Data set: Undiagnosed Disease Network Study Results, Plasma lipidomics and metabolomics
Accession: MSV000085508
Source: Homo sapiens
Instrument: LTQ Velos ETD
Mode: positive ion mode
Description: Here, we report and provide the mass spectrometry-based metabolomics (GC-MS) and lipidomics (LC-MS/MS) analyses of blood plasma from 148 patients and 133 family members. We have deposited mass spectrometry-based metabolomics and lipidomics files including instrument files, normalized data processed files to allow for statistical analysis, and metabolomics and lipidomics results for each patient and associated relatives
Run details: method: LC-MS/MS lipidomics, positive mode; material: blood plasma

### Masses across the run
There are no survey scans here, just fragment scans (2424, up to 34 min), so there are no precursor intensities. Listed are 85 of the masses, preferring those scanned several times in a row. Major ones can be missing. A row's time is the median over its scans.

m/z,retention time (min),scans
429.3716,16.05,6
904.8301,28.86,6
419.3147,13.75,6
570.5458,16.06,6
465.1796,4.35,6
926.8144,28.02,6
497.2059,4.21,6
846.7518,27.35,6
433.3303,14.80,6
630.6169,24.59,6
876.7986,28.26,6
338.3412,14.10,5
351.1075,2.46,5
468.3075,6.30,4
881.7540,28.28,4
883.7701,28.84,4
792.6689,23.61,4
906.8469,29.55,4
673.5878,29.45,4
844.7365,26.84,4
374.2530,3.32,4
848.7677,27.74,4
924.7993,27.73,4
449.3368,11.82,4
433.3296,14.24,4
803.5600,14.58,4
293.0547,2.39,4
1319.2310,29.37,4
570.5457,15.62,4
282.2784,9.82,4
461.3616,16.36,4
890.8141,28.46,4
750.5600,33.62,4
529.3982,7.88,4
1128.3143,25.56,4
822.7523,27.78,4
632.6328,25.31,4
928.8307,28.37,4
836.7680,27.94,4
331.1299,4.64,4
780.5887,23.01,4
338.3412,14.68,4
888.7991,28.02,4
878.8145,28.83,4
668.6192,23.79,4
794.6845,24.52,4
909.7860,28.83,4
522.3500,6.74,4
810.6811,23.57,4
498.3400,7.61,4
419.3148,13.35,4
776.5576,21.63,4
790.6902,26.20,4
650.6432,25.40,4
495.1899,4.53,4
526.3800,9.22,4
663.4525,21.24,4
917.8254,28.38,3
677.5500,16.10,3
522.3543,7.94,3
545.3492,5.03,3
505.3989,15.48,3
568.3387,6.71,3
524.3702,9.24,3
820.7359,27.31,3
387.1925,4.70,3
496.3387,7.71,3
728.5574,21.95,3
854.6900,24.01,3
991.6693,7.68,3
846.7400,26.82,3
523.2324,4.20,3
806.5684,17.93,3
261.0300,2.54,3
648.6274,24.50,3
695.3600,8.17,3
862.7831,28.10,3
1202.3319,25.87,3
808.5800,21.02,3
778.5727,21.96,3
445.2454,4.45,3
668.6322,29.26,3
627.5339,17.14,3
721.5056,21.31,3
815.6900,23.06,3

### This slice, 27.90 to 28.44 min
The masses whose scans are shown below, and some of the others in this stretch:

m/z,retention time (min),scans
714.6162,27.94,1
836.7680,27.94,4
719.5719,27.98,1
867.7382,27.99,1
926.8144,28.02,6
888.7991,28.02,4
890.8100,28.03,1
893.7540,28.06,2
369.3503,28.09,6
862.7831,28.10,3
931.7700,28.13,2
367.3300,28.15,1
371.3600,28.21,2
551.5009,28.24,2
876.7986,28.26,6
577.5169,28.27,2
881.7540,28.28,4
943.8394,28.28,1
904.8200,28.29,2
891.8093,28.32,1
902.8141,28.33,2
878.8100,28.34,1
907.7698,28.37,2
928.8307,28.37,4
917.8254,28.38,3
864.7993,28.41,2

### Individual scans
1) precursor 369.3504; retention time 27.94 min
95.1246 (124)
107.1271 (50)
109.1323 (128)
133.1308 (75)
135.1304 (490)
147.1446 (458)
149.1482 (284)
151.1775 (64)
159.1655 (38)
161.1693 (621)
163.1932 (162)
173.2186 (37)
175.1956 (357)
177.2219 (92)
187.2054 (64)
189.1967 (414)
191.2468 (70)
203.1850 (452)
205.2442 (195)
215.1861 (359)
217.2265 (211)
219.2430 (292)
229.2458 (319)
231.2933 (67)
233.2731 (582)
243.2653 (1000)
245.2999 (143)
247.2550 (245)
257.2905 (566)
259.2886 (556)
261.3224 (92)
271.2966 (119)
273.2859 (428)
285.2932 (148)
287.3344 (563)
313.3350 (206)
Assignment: Composition C27H45+; not identified further. A better scan would help confirm this. Much of the strong signal is not assigned to this ion.

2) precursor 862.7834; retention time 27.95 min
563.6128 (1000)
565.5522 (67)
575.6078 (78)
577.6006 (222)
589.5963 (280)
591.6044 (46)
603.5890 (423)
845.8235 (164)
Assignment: Tentative composition C54H104NO6+.

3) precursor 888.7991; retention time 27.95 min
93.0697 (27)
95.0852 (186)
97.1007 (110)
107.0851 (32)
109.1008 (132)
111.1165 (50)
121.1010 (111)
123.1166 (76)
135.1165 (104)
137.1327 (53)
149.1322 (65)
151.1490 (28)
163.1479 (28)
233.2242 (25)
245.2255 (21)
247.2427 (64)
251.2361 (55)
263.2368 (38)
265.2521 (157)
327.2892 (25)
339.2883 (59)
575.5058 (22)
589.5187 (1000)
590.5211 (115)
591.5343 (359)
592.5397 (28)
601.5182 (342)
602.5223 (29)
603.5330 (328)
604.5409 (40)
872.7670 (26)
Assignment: triacylglycerol; TG 53:3; C56H102O6; [M+NH4]+.
Fragment ions: m/z 603.5330 C39H71O4+; m/z 601.5182 C39H69O4+; m/z 591.5343 C38H71O4+; m/z 589.5187 C38H69O4+; m/z 339.2883 C21H39O3+; m/z 265.2521 C18H33O+; m/z 251.2361 C17H31O+; m/z 247.2427 C18H31+; m/z 149.1322 C11H17+; m/z 137.1327 C10H17+; m/z 135.1165 C10H15+; m/z 123.1166 C9H15+; m/z 121.1010 C9H13+; m/z 111.1165 C8H15+; m/z 109.1008 C8H13+; m/z 97.1007 C7H13+; m/z 95.0852 C7H11+

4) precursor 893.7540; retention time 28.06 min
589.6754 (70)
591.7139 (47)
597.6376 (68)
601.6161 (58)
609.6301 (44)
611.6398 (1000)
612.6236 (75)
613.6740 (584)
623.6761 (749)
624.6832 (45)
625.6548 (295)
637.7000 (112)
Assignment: Elutes with scan 3, and the two masses fit one molecule, C56H102O6, as [M+NH4]+ there and [M+Na]+ here. So this ion is probably C56H102NaO6+.

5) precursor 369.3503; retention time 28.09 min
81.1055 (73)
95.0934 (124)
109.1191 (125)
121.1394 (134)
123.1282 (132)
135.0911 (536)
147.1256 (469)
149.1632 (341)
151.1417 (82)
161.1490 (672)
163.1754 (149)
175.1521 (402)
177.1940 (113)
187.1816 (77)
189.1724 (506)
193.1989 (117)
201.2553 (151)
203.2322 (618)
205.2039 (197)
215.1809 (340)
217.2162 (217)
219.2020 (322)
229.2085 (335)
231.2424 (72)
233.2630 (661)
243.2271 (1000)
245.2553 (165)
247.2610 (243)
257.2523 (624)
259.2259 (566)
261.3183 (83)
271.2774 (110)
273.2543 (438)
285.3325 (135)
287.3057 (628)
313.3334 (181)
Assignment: Tentative composition C27H45+. A better scan would help confirm this. Much of the strong signal is not assigned to this ion.

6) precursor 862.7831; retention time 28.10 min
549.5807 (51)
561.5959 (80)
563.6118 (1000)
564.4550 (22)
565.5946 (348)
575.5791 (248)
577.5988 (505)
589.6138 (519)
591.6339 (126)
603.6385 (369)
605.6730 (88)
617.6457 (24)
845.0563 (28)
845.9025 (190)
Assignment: Tentative composition C54H104NO6+.

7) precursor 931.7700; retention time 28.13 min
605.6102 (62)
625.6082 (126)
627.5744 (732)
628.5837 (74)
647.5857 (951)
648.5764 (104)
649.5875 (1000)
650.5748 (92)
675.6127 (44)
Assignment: Composition C59H104NaO6+; not identified further. A better scan would help confirm this.

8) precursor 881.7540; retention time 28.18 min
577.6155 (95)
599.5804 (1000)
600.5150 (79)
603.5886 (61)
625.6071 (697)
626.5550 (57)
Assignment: Composition C55H102NaO6+; not identified further. A better scan would help confirm this.

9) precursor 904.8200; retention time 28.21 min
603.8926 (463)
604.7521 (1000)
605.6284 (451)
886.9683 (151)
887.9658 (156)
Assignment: Tentative composition C57H108NO6+. What was isolated is the M+2 isotope of that ion.

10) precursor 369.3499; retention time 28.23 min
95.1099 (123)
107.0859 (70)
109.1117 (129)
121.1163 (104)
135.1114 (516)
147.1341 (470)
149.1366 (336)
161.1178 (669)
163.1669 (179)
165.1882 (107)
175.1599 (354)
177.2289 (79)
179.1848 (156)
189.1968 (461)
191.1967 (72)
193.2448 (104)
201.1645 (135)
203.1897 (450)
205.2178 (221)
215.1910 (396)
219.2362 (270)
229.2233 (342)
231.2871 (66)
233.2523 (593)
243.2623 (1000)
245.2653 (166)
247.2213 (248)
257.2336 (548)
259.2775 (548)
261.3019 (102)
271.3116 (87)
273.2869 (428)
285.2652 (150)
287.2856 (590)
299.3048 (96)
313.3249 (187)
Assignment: Composition C27H45+; not identified further. A better scan would help confirm this. Much of the strong signal is not assigned to this ion.

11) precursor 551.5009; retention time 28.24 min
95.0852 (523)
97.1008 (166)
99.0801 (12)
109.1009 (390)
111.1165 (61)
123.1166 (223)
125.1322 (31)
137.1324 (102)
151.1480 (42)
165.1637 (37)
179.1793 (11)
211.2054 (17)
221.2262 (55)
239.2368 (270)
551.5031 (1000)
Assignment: Composition C35H67O4+; not identified further. Estimated probability 1.00. Likely class: Glycerolipids.
Fragment ions: m/z 551.5031 C35H67O4+ precursor; m/z 239.2368 C16H31O+; m/z 221.2262 C16H29+; m/z 165.1637 C12H21+; m/z 151.1480 C11H19+; m/z 137.1324 C10H17+; m/z 125.1322 C9H17+; m/z 123.1166 C9H15+; m/z 111.1165 C8H15+; m/z 109.1009 C8H13+; m/z 97.1008 C7H13+; m/z 95.0852 C7H11+

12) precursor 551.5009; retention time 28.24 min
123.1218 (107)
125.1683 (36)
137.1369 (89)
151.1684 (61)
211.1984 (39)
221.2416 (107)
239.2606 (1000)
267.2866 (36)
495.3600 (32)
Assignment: Composition C35H67O4+; not identified further. A better scan would help confirm this.

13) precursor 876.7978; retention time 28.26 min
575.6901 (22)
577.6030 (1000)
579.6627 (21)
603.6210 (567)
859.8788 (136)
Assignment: Composition C55H106NO6+; not identified further. A better scan would help confirm this.

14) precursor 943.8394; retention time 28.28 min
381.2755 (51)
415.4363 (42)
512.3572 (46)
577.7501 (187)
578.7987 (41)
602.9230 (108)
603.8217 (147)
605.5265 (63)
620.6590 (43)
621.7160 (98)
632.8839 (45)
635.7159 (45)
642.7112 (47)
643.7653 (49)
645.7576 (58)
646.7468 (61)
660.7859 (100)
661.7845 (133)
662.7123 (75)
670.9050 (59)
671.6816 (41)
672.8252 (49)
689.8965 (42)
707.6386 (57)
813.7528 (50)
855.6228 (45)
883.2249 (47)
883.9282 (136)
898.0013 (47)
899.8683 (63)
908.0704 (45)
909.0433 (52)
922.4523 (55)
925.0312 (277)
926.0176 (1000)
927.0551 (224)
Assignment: Tentative composition C59H111N2O6+. This ion alone may not settle the call.

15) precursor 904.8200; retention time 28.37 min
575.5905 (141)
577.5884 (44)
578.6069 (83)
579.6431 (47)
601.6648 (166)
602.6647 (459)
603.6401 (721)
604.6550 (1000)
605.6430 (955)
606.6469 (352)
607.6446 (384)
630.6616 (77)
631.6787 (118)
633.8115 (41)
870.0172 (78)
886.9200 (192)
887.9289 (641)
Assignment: Tentative composition C57H108NO6+. What was isolated is the M+2 isotope of that ion.

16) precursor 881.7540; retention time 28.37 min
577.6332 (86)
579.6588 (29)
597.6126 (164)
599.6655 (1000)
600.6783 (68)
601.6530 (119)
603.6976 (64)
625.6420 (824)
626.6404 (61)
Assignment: Composition C55H102NaO6+; not identified further. A better scan would help confirm this.

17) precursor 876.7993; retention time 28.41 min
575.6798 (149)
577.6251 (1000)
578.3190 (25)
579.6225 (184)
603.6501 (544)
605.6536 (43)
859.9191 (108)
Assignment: Tentative composition C55H106NO6+.
Fragment ions: m/z 577.6251 C40H81O+

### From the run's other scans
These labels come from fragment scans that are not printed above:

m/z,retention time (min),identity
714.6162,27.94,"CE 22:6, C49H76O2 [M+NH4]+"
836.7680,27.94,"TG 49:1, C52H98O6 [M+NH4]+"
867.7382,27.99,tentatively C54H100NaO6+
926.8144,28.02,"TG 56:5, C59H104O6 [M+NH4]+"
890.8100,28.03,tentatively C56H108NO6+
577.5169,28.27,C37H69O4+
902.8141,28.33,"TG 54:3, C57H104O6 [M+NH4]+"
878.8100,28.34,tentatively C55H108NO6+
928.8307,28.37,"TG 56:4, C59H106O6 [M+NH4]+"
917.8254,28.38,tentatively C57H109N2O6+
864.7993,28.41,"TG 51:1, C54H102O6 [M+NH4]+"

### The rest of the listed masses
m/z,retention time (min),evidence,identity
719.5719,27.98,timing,probably [M+Na]+ of the molecule that gives 714.6162 (CE 22:6)
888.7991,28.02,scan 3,"TG 53:3, C56H102O6 [M+NH4]+"
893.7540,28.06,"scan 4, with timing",probably [M+Na]+ of the molecule that gives 888.7991 (TG 53:3)
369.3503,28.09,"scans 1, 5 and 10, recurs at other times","probably C27H45+ (the spectrum may be mixed) (perhaps background, or a peak's tail)"
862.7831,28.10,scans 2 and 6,tentatively C54H104NO6+
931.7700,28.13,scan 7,probably C59H104NaO6+
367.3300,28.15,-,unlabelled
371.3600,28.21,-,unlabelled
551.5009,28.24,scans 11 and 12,C35H67O4+
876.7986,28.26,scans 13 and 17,probably C55H106NO6+
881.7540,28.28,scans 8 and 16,probably C55H102NaO6+
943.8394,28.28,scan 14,tentatively C59H111N2O6+
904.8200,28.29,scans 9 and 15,perhaps an isotope peak of C57H108NO6+
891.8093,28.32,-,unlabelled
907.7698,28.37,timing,probably [M+Na]+ of the molecule that gives 902.8141 (TG 54:3)

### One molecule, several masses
- At 27.94 min, 2 masses probably come from one molecule, CE 22:6 (C49H76O2): 714.6162 [M+NH4]+ and 719.5719 [M+Na]+.
- At 28.02 min, 2 masses probably come from one molecule, TG 53:3 (C56H102O6): 888.7991 [M+NH4]+ and 893.7540 [M+Na]+.
- At 28.33 min, 2 masses probably come from one molecule, TG 54:3 (C57H104O6): 902.8141 [M+NH4]+ and 907.7698 [M+Na]+.